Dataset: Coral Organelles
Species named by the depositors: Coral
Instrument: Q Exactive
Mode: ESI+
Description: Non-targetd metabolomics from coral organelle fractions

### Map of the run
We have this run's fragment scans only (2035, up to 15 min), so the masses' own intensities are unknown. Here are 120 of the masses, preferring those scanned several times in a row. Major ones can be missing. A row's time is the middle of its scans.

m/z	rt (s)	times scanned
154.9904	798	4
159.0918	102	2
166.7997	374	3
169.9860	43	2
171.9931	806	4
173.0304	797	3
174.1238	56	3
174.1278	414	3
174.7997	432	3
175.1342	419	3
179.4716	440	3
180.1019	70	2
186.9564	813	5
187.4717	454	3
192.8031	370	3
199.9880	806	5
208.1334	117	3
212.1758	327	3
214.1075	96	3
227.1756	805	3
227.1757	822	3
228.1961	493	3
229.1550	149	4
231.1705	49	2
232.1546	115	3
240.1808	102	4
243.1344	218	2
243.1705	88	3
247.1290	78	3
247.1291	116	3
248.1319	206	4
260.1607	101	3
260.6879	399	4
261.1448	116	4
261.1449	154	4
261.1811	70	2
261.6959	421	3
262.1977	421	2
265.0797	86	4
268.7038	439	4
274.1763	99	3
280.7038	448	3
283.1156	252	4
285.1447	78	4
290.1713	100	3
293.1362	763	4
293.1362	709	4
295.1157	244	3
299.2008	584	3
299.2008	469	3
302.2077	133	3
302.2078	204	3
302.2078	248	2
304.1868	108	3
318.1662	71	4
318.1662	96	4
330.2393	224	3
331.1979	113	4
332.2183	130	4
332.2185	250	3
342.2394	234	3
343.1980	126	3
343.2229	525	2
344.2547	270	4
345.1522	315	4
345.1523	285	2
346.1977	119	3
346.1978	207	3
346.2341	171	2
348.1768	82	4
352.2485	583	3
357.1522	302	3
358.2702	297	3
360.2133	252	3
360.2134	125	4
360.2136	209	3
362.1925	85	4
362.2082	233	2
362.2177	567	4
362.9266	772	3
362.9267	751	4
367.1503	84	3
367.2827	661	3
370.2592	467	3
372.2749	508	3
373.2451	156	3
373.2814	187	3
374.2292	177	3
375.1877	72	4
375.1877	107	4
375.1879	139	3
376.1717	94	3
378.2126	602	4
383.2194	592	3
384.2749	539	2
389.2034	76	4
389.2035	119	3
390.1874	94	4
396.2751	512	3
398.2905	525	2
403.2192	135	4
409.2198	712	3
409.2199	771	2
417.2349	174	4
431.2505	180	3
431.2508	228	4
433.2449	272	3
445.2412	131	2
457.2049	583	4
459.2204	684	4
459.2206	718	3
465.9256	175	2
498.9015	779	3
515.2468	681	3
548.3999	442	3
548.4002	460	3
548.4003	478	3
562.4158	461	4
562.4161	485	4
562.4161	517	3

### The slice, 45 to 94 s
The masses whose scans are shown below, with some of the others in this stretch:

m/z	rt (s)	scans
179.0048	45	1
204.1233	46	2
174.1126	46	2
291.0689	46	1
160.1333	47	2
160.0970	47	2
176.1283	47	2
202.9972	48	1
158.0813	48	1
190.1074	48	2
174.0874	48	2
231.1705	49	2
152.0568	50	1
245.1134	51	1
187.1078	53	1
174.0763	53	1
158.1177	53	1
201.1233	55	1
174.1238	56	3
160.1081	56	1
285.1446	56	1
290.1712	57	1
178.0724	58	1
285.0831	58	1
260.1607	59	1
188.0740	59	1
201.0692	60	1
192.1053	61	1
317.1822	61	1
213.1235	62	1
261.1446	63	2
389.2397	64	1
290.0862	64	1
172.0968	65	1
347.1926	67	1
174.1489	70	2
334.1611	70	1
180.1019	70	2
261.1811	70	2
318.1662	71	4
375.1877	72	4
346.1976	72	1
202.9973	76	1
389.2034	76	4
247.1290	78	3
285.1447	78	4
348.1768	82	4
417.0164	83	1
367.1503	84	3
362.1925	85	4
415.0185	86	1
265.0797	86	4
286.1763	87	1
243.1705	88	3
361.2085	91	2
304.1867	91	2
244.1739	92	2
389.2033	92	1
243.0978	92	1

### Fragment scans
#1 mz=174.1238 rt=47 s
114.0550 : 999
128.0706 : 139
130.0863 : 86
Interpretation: Likely formula C7H15N3O2 ([M+H]+, ion C7H16N3O2+). Estimated probability 0.85.
Peaks: m/z 130.0863 C6H12NO2+ loss of CH4N2; m/z 128.0706 C6H10NO2+ loss of CH6N2; m/z 114.0550 C5H8NO2+ loss of C2H8N2

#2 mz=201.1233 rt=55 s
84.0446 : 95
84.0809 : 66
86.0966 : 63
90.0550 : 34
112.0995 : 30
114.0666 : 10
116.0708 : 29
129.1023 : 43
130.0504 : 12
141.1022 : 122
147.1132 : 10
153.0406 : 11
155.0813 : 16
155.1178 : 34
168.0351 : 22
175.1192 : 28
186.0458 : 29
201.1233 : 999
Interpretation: Ion formula C9H17N2O3+; adduct and structure open. Estimated probability 0.97.
Peaks: m/z 201.1233 C9H17N2O3+ (precursor); m/z 155.1178 C8H15N2O+ loss of CH2O2; m/z 155.0813 C7H11N2O2+ loss of C2H6O; m/z 147.1132 C6H15N2O2+ loss of C3H2O; m/z 141.1022 C7H13N2O+ loss of C2H4O2; m/z 130.0504 C5H8NO3+ loss of C4H9N; m/z 129.1023 C6H13N2O+ loss of C3H4O2; m/z 116.0708 C5H10NO2+ loss of C4H7NO; m/z 90.0550 C3H8NO2+; m/z 86.0966 C5H12N+; m/z 84.0809 C5H10N+; m/z 84.0446 C4H6NO+

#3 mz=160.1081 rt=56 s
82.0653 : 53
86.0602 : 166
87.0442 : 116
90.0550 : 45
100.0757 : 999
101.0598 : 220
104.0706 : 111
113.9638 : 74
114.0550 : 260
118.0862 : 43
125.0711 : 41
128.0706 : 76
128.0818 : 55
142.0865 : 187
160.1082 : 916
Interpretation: Ion formula C6H14N3O2+; adduct and structure open. Estimated probability 1.00.
Peaks: m/z 160.1082 C6H14N3O2+ (precursor); m/z 128.0818 C5H10N3O+ loss of CH4O; m/z 125.0711 C6H9N2O+ loss of H2O + NH3; m/z 118.0862 C5H12NO2+ loss of CH2N2; m/z 114.0550 C5H8NO2+ loss of CH6N2; m/z 104.0706 C4H10NO2+ loss of C2H4N2; m/z 101.0598 C5H9O2+ loss of CH5N3; m/z 100.0757 C5H10NO+ loss of CH4N2O; m/z 90.0550 C3H8NO2+ loss of C3H6N2; m/z 87.0442 C4H7O2+ loss of C2H7N3; m/z 86.0602 C4H8NO+ loss of C2H6N2O; m/z 82.0653 C5H8N+ loss of CH6N2O2

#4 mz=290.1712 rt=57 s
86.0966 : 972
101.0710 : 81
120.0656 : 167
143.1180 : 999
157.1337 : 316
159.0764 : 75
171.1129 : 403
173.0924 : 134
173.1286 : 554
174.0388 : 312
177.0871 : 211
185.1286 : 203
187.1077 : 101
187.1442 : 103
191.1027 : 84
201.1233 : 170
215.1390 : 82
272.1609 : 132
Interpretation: Likely formula C12H23N3O5 ([M+H]+, ion C12H24N3O5+). Estimated probability 0.96.
Peaks: m/z 272.1609 C12H22N3O4+ loss of H2O; m/z 215.1390 C10H19N2O3+ loss of C2H5NO2; m/z 201.1233 C9H17N2O3+ loss of C3H7NO2; m/z 191.1027 C7H15N2O4+ loss of C5H9NO; m/z 187.1442 C9H19N2O2+; m/z 187.1077 C8H15N2O3+; m/z 185.1286 C9H17N2O2+; m/z 177.0871 C6H13N2O4+; m/z 173.1286 C8H17N2O2+; m/z 173.0924 C7H13N2O3+; m/z 171.1129 C8H15N2O2+; m/z 159.0764 C6H11N2O3+; m/z 157.1337 C8H17N2O+; m/z 143.1180 C7H15N2O+; m/z 120.0656 C4H10NO3+; m/z 101.0710 C4H9N2O+; m/z 86.0966 C5H12N+

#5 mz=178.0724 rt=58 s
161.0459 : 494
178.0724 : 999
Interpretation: Likely formula C7H7N5O ([M+H]+, ion C7H8N5O+). Estimated probability 0.90.
Peaks: m/z 178.0724 C7H8N5O+ (precursor); m/z 161.0459 C7H5N4O+ loss of NH3

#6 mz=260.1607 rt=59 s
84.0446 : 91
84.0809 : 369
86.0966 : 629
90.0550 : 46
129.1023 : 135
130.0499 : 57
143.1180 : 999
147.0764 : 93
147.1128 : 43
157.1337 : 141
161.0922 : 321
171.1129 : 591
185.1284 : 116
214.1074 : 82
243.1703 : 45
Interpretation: Likely formula C11H21N3O4 ([M+H]+, ion C11H22N3O4+). Estimated probability 0.94.
Chance of each structure for C11H21N3O4 [M+H]+: Gly-Ile-Ala, CCC(C)C(NC(=O)CN)C(=O)NC(C)C(=O)O (0.22); Gly-Leu-Ala, CC(C)CC(NC(=O)CN)C(=O)NC(C)C(=O)O (0.06); Gly-Ala-Ile, CCC(C)C(NC(=O)C(C)NC(=O)CN)C(=O)O (0.05); something else (0.67)
Peaks: m/z 214.1074 C10H16NO4+ loss of CH6N2; m/z 185.1284 C9H17N2O2+ loss of C2H5NO2; m/z 171.1129 C8H15N2O2+ loss of C3H7NO2; m/z 161.0922 C6H13N2O3+ loss of C5H9NO; m/z 157.1337 C8H17N2O+; m/z 147.1128 C6H15N2O2+; m/z 147.0764 C5H11N2O3+; m/z 143.1180 C7H15N2O+; m/z 130.0499 C5H8NO3+; m/z 129.1023 C6H13N2O+; m/z 90.0550 C3H8NO2+; m/z 86.0966 C5H12N+; m/z 84.0809 C5H10N+; m/z 84.0446 C4H6NO+

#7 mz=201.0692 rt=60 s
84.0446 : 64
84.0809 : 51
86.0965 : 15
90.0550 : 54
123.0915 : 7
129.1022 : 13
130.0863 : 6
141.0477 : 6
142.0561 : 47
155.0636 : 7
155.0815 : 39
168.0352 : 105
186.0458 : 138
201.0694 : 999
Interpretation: Likely formula C8H12N2O2S ([M+H]+, ion C8H13N2O2S+). Estimated probability 0.86.
Peaks: m/z 201.0694 C8H13N2O2S+ (precursor); m/z 186.0458 C7H10N2O2S+•; m/z 168.0352 C7H8N2OS+•; m/z 155.0815 C7H11N2O2+ loss of CH2S; m/z 155.0636 C7H11N2S+ loss of CH2O2; m/z 141.0477 C6H9N2S+ loss of C2H4O2; m/z 130.0863 C6H12NO2+ loss of C2HNS; m/z 129.1022 C6H13N2O+ loss of C2OS; m/z 123.0915 C7H11N2+ loss of CH2O2S; m/z 90.0550 C3H8NO2+; m/z 86.0965 C5H12N+; m/z 84.0809 C5H10N+; m/z 84.0446 C4H6NO+

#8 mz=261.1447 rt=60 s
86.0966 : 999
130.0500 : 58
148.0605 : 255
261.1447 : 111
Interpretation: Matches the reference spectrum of Leu-Glu. Formula C11H20N2O5, ion [M+H]+, structure CC(C)CC(N)C(=O)NC(CCC(=O)O)C(=O)O. The isomer Isoleucylglutamate (CCC(C)C(N)C(=O)NC(CCC(=O)O)C(=O)O) fits about as well.
Peaks: m/z 261.1447 C11H21N2O5+ (precursor); m/z 148.0605 C5H10NO4+; m/z 130.0500 C5H8NO3+; m/z 86.0966 C5H12N+

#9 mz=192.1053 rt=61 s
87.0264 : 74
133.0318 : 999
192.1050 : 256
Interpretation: Ion formula C8H18NO2S+; adduct and structure open. Estimated probability 1.00.
Peaks: m/z 192.1050 C8H18NO2S+ (precursor); m/z 133.0318 C5H9O2S+ loss of C3H9N; m/z 87.0264 C4H7S+

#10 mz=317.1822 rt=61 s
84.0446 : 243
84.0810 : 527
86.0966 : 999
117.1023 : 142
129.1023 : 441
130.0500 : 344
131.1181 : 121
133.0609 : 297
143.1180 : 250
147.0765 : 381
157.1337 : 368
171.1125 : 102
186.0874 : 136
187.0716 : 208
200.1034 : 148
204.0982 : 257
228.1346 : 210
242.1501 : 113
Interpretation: Likely formula C13H24N4O5 ([M+H]+, ion C13H25N4O5+). Estimated probability 0.93.
Chance of each structure for C13H24N4O5 [M+H]+: Gly-Ile-Gln, CCC(C)C(NC(=O)CN)C(=O)NC(CCC(N)=O)C(=O)O (0.09); Gly-Leu-Gln, CC(C)CC(NC(=O)CN)C(=O)NC(CCC(N)=O)C(=O)O (0.05); Leu-Ala-Asn, CC(C)CC(N)C(=O)NC(C)C(=O)NC(CC(N)=O)C(=O)O (0.04); something else (0.82)
Peaks: m/z 242.1501 C11H20N3O3+ loss of C2H5NO2; m/z 228.1346 C10H18N3O3+ loss of C3H7NO2; m/z 204.0982 C7H14N3O4+; m/z 200.1034 C8H14N3O3+; m/z 187.0716 C7H11N2O4+; m/z 186.0874 C7H12N3O3+; m/z 171.1125 C8H15N2O2+; m/z 157.1337 C8H17N2O+; m/z 147.0765 C5H11N2O3+; m/z 143.1180 C7H15N2O+; m/z 133.0609 C4H9N2O3+; m/z 131.1181 C6H15N2O+; m/z 130.0500 C5H8NO3+; m/z 129.1023 C6H13N2O+; m/z 117.1023 C5H13N2O+; m/z 86.0966 C5H12N+; m/z 84.0810 C5H10N+; m/z 84.0446 C4H6NO+

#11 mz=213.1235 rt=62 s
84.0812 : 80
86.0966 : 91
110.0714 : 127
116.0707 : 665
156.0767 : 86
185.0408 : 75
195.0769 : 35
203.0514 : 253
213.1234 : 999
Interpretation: Likely formula C10H16N2O3 ([M+H]+, ion C10H17N2O3+). Estimated probability 0.92. Likely class: Carboxylic acids and derivatives.
Peaks: m/z 213.1234 C10H17N2O3+ (precursor); m/z 116.0707 C5H10NO2+ loss of C5H7NO; m/z 86.0966 C5H12N+; m/z 84.0812 C5H10N+

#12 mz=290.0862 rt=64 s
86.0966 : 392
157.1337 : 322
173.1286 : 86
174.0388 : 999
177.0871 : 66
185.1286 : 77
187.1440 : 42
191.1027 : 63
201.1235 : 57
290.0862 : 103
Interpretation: Likely formula C10H13N5O4 ([M+Na]+, ion C10H13N5NaO4+). Estimated probability 0.98.
Chance of each structure for C10H13N5O4 [M+Na]+: 2'-Deoxyguanosine, N=c1nc(O)c2ncn(C3CC(O)C(CO)O3)c2[nH]1 (0.36); Nc1nc(=O)c2ncn(C3OC(CO)CC3O)c2[nH]1 (0.05); something else (0.59)
Peaks: m/z 290.0862 C10H13N5NaO4+ (precursor); m/z 174.0388 C5H5N5NaO+

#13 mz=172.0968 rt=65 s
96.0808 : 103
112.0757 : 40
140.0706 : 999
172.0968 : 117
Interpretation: Ion formula C8H14NO3+; adduct and structure open. Estimated probability 0.99.
Peaks: m/z 172.0968 C8H14NO3+ (precursor); m/z 140.0706 C7H10NO2+ loss of CH4O; m/z 112.0757 C6H10NO+ loss of C2H4O2; m/z 96.0808 C6H10N+ loss of C2H4O3

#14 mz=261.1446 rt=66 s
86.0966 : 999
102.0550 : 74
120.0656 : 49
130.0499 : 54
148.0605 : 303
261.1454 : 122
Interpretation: [M+H]+ of C11H20N2O5; probably Leu-Glu, CC(C)CC(N)C(=O)NC(CCC(=O)O)C(=O)O or a near isomer. Estimated probability 0.88.
Peaks: m/z 261.1454 C11H21N2O5+ (precursor); m/z 148.0605 C5H10NO4+; m/z 130.0499 C5H8NO3+; m/z 120.0656 C4H10NO3+; m/z 102.0550 C4H8NO2+; m/z 86.0966 C5H12N+

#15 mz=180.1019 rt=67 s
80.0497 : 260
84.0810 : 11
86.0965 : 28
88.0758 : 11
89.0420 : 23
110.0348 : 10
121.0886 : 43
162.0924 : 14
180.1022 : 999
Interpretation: Ion formula C10H14NO2+; adduct and structure open. Estimated probability 1.00.
Chance of each structure: carboxybutylpyridinium, O=C(O)CCCC[n+]1ccccc1 as [M]+ (0.07); Sulcatin, Cc1cc[n+](C)cc1CCC(=O)[O-] as [M+H]+ (0.06); something else (0.87)
Peaks: m/z 180.1022 C10H14NO2+ (precursor); m/z 162.0924 C10H12NO+ loss of H2O; m/z 121.0886 C8H11N+•; m/z 88.0758 C4H10NO+ loss of C6H4O; m/z 84.0810 C5H10N+ loss of C5H4O2; m/z 80.0497 C5H6N+

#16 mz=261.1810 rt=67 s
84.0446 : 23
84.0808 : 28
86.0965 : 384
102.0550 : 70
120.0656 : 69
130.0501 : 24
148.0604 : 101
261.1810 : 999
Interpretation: Ion formula C12H25N2O4+; adduct and structure open. Estimated probability 0.99.
Peaks: m/z 261.1810 C12H25N2O4+ (precursor); m/z 148.0604 C5H10NO4+; m/z 130.0501 C5H8NO3+; m/z 120.0656 C4H10NO3+; m/z 102.0550 C4H8NO2+; m/z 86.0965 C5H12N+; m/z 84.0808 C5H10N+; m/z 84.0446 C4H6NO+

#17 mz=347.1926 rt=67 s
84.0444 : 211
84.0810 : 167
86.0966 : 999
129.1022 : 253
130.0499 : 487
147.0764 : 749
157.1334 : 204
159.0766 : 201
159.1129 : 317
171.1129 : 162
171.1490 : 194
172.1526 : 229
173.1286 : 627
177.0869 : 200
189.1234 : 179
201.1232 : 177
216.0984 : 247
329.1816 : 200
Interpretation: Likely formula C14H26N4O6 ([M+H]+, ion C14H27N4O6+). Estimated probability 0.96. Likely class: Polypeptides.
Peaks: m/z 329.1816 C14H25N4O5+ loss of H2O; m/z 216.0984 C8H14N3O4+; m/z 201.1232 C9H17N2O3+; m/z 189.1234 C8H17N2O3+; m/z 177.0869 C6H13N2O4+; m/z 173.1286 C8H17N2O2+; m/z 171.1490 C9H19N2O+; m/z 171.1129 C8H15N2O2+; m/z 159.1129 C7H15N2O2+; m/z 159.0766 C6H11N2O3+; m/z 157.1334 C8H17N2O+; m/z 147.0764 C5H11N2O3+; m/z 130.0499 C5H8NO3+; m/z 129.1022 C6H13N2O+; m/z 86.0966 C5H12N+; m/z 84.0810 C5H10N+; m/z 84.0444 C4H6NO+

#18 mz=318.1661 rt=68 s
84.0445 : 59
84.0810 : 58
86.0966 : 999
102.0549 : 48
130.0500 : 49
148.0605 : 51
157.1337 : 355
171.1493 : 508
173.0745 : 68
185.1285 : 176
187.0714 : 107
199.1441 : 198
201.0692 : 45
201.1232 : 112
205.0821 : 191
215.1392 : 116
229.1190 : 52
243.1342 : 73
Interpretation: Likely formula C13H23N3O6 ([M+H]+, ion C13H24N3O6+). Estimated probability 0.95. Likely class: Polypeptides.
Peaks: m/z 243.1342 C11H19N2O4+ loss of C2H5NO2; m/z 229.1190 C10H17N2O4+ loss of C3H7NO2; m/z 215.1392 C10H19N2O3+; m/z 205.0821 C7H13N2O5+; m/z 201.1232 C9H17N2O3+; m/z 199.1441 C10H19N2O2+; m/z 187.0714 C7H11N2O4+; m/z 185.1285 C9H17N2O2+; m/z 171.1493 C9H19N2O+; m/z 157.1337 C8H17N2O+; m/z 148.0605 C5H10NO4+; m/z 130.0500 C5H8NO3+; m/z 102.0549 C4H8NO2+; m/z 86.0966 C5H12N+; m/z 84.0810 C5H10N+; m/z 84.0445 C4H6NO+

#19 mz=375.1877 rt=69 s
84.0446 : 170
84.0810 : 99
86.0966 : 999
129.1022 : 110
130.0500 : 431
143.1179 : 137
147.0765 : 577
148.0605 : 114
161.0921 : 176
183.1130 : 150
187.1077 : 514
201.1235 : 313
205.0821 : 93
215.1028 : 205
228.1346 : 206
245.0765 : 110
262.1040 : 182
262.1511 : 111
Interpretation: Tentatively Ile-Asp-Gln, CCC(C)C(N)C(=O)NC(CC(=O)O)C(=O)NC(CCC(N)=O)C(=O)O or a related isomer (C15H26N4O7, [M+H]+). Estimated probability 0.50.
Peaks: m/z 262.1040 C9H16N3O6+; m/z 245.0765 C9H13N2O6+; m/z 228.1346 C10H18N3O3+; m/z 215.1028 C9H15N2O4+; m/z 205.0821 C7H13N2O5+; m/z 201.1235 C9H17N2O3+; m/z 187.1077 C8H15N2O3+; m/z 183.1130 C9H15N2O2+; m/z 161.0921 C6H13N2O3+; m/z 148.0605 C5H10NO4+; m/z 147.0765 C5H11N2O3+; m/z 143.1179 C7H15N2O+; m/z 130.0500 C5H8NO3+; m/z 129.1022 C6H13N2O+; m/z 86.0966 C5H12N+; m/z 84.0810 C5H10N+; m/z 84.0446 C4H6NO+

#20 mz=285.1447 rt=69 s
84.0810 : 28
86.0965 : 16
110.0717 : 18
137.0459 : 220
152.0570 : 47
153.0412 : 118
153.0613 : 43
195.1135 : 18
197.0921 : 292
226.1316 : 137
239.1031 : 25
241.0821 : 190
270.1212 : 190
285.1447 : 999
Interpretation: [M+H]+ of C13H20N2O5, probably Palythene, CC=CNC1=C(OC)C(=NCC(=O)O)CC(O)(CO)C1. Estimated probability 0.82. Likely class: Carboxylic acids and derivatives.
Chance of each structure for C13H20N2O5 [M+H]+: Palythene, CC=CNC1=C(OC)C(=NCC(=O)O)CC(O)(CO)C1 (0.82); something else (0.18)
Peaks: m/z 285.1447 C13H21N2O5+ (precursor); m/z 270.1212 C12H18N2O5+•; m/z 241.0821 C10H13N2O5+ loss of C3H8; m/z 239.1031 C11H15N2O4+ loss of C2H6O; m/z 226.1316 C11H18N2O3+•; m/z 197.0921 C9H13N2O3+ loss of C4H8O2; m/z 195.1135 C10H15N2O2+ loss of C3H6O3; m/z 153.0412 C7H7NO3+•; m/z 86.0965 C5H12N+; m/z 84.0810 C5H10N+

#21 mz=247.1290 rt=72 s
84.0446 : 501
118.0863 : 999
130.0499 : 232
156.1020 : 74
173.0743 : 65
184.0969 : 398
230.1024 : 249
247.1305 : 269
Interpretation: [M+H]+ of C10H18N2O5, probably gamma-glutamylvaline, CC(C)C(NC(=O)CCC(N)C(=O)O)C(=O)O. Estimated probability 0.72. Likely class: Carboxylic acids and derivatives.
Chance of each structure for C10H18N2O5 [M+H]+: gamma-glutamylvaline, CC(C)C(NC(=O)CCC(N)C(=O)O)C(=O)O (0.72); 2-amino-5-[[(1S)-1-carboxybutyl]amino]-5-oxopentanoic acid, CCCC(NC(=O)CCC(N)C(=O)O)C(=O)O (0.08); something else (0.20)
Peaks: m/z 247.1305 C10H19N2O5+ (precursor); m/z 230.1024 C10H16NO5+ loss of NH3; m/z 184.0969 C9H14NO3+ loss of CH5NO2; m/z 156.1020 C8H14NO2+ loss of C2H5NO3; m/z 130.0499 C5H8NO3+ from *C(=O)CCC(N)C(=O)O; m/z 118.0863 C5H12NO2+ from *NC(C(=O)O)C(C)C; m/z 84.0446 C4H6NO+

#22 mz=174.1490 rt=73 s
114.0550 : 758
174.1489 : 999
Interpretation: Ion formula probably C9H20NO2+.

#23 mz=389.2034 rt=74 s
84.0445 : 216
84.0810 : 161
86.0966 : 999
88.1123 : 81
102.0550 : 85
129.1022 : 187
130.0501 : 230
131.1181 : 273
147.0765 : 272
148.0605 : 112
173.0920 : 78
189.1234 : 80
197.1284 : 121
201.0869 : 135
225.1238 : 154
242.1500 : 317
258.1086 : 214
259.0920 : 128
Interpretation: Tentatively Leu-Glu-Gln, CC(C)CC(N)C(=O)NC(CCC(=O)O)C(=O)NC(CCC(N)=O)C(=O)O or a related isomer (C16H28N4O7, [M+H]+). Estimated probability 0.51.
Peaks: m/z 259.0920 C10H15N2O6+; m/z 258.1086 C10H16N3O5+; m/z 242.1500 C11H20N3O3+; m/z 225.1238 C11H17N2O3+; m/z 201.0869 C8H13N2O4+; m/z 197.1284 C10H17N2O2+; m/z 189.1234 C8H17N2O3+; m/z 173.0920 C7H13N2O3+; m/z 148.0605 C5H10NO4+; m/z 147.0765 C5H11N2O3+; m/z 131.1181 C6H15N2O+; m/z 130.0501 C5H8NO3+; m/z 129.1022 C6H13N2O+; m/z 102.0550 C4H8NO2+; m/z 88.1123 C5H14N+; m/z 86.0966 C5H12N+; m/z 84.0810 C5H10N+; m/z 84.0445 C4H6NO+

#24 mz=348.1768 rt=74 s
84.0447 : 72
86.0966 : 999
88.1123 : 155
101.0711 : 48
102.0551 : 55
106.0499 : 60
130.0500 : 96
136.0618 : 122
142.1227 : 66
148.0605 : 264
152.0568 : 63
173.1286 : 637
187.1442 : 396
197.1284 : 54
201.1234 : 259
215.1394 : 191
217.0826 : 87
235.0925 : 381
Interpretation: Likely formula C14H25N3O7 ([M+H]+, ion C14H26N3O7+). Estimated probability 0.96. Likely class: Polypeptides.
Chance of each structure for C14H25N3O7 [M+H]+: Leu-Ser-Glu, CC(C)CC(N)C(=O)NC(CO)C(=O)NC(CCC(=O)O)C(=O)O (0.17); something else (0.83)
Peaks: m/z 235.0925 C8H15N2O6+; m/z 217.0826 C8H13N2O5+; m/z 215.1394 C10H19N2O3+; m/z 201.1234 C9H17N2O3+; m/z 197.1284 C10H17N2O2+; m/z 187.1442 C9H19N2O2+; m/z 173.1286 C8H17N2O2+; m/z 148.0605 C5H10NO4+; m/z 142.1227 C8H16NO+; m/z 130.0500 C5H8NO3+; m/z 106.0499 C3H8NO3+; m/z 102.0551 C4H8NO2+; m/z 101.0711 C4H9N2O+; m/z 88.1123 C5H14N+; m/z 86.0966 C5H12N+; m/z 84.0447 C4H6NO+

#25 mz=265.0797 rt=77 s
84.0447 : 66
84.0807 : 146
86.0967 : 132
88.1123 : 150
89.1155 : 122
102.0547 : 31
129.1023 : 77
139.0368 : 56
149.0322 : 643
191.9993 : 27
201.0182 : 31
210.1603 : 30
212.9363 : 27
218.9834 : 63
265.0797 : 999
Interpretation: [M+Na]+ of C10H14N2O5; probably Thymidine, Cc1cn(C2CC(O)C(CO)O2)c(=O)[nH]c1=O or a near isomer. Estimated probability 0.72. Likely class: Pyrimidine nucleosides.
Chance of each structure for C10H14N2O5 [M+Na]+: Thymidine, Cc1cn(C2CC(O)C(CO)O2)c(=O)[nH]c1=O (0.47); Cc1cn(C2OCC(O)C2CO)c(=O)nc1O (0.04); something else (0.49)
Peaks: m/z 265.0797 C10H14N2NaO5+ (precursor); m/z 149.0322 C5H6N2NaO2+; m/z 139.0368 C5H8NaO3+; m/z 129.1023 C6H13N2O+; m/z 102.0547 C4H8NO2+; m/z 86.0967 C5H12N+; m/z 84.0807 C5H10N+; m/z 84.0447 C4H6NO+

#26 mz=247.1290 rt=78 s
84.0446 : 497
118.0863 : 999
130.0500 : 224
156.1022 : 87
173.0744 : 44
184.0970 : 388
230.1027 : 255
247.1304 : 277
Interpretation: [M+H]+ of C10H18N2O5, probably gamma-glutamylvaline, CC(C)C(NC(=O)CCC(N)C(=O)O)C(=O)O. Estimated probability 0.72. Likely class: Carboxylic acids and derivatives.
Chance of each structure for C10H18N2O5 [M+H]+: gamma-glutamylvaline, CC(C)C(NC(=O)CCC(N)C(=O)O)C(=O)O (0.72); 2-amino-5-[[(1S)-1-carboxybutyl]amino]-5-oxopentanoic acid, CCCC(NC(=O)CCC(N)C(=O)O)C(=O)O (0.08); something else (0.20)
Peaks: m/z 247.1304 C10H19N2O5+ (precursor); m/z 230.1027 C10H16NO5+ loss of NH3; m/z 184.0970 C9H14NO3+ loss of CH5NO2; m/z 156.1022 C8H14NO2+ loss of C2H5NO3; m/z 130.0500 C5H8NO3+ from *C(=O)CCC(N)C(=O)O; m/z 118.0863 C5H12NO2+ from *NC(C(=O)O)C(C)C; m/z 84.0446 C4H6NO+

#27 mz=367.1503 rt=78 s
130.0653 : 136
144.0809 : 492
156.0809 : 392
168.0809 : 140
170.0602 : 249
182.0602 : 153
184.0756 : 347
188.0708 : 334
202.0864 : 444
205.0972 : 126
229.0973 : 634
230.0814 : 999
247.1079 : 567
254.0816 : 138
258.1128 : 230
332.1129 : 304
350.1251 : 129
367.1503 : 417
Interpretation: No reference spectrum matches. Formula candidates: C17H23N2O7+, score 0.93. If right, neutral C17H22N2O7, [M+H]+. Assuming C17H23N2O7+: peaks explained: 332.1129 C17H18NO6+, 258.1128 C15H16NO3+, 254.0816 C15H12NO3+, 247.1079 C13H15N2O3+, 230.0814 C13H12NO3+, 229.0973 C13H13N2O2+, 205.0972 C11H13N2O2+, 202.0864 C12H12NO2+, 188.0708 C11H10NO2+, 184.0756 C12H10NO+, 182.0602 C12H8NO+, 170.0602 C11H8NO+, 168.0809 C12H10N+, 156.0809 C11H10N+, 144.0809 C10H10N+, 130.0653 C9H8N+. Mass differences fit H2O + NH3 to 332.1129, C6H10O5 to 205.0972.

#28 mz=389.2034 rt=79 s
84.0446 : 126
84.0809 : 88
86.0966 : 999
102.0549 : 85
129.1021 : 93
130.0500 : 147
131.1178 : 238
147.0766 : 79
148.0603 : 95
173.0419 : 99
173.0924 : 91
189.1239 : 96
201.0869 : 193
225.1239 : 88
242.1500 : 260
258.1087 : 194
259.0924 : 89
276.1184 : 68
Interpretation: Likely formula C16H28N4O7 ([M+H]+, ion C16H29N4O7+). Estimated probability 0.96.
Chance of each structure for C16H28N4O7 [M+H]+: Ile-Gln-Glu, CCC(C)C(N)C(=O)NC(CCC(N)=O)C(=O)NC(CCC(=O)O)C(=O)O (0.17); Leu-Gln-Glu, CC(C)CC(N)C(=O)NC(CCC(N)=O)C(=O)NC(CCC(=O)O)C(=O)O (0.11); something else (0.72)
Peaks: m/z 276.1184 C10H18N3O6+; m/z 259.0924 C10H15N2O6+; m/z 258.1087 C10H16N3O5+; m/z 242.1500 C11H20N3O3+; m/z 225.1239 C11H17N2O3+; m/z 201.0869 C8H13N2O4+; m/z 189.1239 C8H17N2O3+; m/z 173.0924 C7H13N2O3+; m/z 148.0603 C5H10NO4+; m/z 147.0766 C5H11N2O3+; m/z 131.1178 C6H15N2O+; m/z 130.0500 C5H8NO3+; m/z 129.1021 C6H13N2O+; m/z 102.0549 C4H8NO2+; m/z 86.0966 C5H12N+; m/z 84.0809 C5H10N+; m/z 84.0446 C4H6NO+

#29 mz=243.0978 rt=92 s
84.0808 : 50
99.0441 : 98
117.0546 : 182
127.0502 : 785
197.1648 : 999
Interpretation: Ion formula C10H15N2O5+; adduct and structure open.

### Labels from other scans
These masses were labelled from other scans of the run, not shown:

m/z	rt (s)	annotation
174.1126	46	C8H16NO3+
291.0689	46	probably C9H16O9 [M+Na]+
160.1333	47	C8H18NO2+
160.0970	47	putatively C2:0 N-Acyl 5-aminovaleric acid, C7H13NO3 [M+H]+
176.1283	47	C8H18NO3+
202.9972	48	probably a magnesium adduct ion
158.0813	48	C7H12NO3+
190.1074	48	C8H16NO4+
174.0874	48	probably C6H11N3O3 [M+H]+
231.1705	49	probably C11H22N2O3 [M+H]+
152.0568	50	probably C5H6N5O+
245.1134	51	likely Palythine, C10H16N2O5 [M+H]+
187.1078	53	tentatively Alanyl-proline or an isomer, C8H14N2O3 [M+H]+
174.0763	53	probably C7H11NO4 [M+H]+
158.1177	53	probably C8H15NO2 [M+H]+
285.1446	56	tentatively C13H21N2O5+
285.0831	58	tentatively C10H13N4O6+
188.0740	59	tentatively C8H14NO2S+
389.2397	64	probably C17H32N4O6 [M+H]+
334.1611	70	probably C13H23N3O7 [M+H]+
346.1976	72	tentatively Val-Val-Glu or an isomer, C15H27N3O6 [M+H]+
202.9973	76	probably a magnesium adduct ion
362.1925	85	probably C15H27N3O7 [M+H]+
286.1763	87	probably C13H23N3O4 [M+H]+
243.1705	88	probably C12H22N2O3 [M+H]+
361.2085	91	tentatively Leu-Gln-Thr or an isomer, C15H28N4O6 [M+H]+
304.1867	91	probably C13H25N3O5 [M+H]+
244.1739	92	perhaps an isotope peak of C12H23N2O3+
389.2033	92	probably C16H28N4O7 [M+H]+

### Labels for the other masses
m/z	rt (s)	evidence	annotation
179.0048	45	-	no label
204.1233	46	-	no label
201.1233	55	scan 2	C9H17N2O3+
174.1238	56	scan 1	probably C7H15N3O2 [M+H]+
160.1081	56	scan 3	C6H14N3O2+
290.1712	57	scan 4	probably C12H23N3O5 [M+H]+
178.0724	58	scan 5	probably C7H7N5O [M+H]+
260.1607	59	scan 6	probably C11H21N3O4 [M+H]+
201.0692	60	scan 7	probably C8H12N2O2S [M+H]+
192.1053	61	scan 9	C8H18NO2S+
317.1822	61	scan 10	probably C13H24N4O5 [M+H]+
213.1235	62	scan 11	probably C10H16N2O3 [M+H]+
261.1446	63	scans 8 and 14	putatively Leu-Glu or an isomer, C11H20N2O5 [M+H]+
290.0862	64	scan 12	probably C10H13N5O4 [M+Na]+
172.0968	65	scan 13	C8H14NO3+
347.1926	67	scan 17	probably C14H26N4O6 [M+H]+
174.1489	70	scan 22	tentatively C9H20NO2+
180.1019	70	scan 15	C10H14NO2+
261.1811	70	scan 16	C12H25N2O4+
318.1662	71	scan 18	probably C13H23N3O6 [M+H]+
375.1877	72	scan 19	tentatively Ile-Asp-Gln or an isomer, C15H26N4O7 [M+H]+
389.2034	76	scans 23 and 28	tentatively Leu-Glu-Gln or an isomer, C16H28N4O7 [M+H]+
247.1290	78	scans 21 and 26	likely gamma-glutamylvaline, C10H18N2O5 [M+H]+
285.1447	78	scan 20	likely Palythene, C13H20N2O5 [M+H]+
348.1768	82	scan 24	probably C14H25N3O7 [M+H]+
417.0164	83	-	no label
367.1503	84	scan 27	no label
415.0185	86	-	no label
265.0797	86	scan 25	likely Thymidine or an isomer, C10H14N2O5 [M+Na]+
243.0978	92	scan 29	probably C10H15N2O5+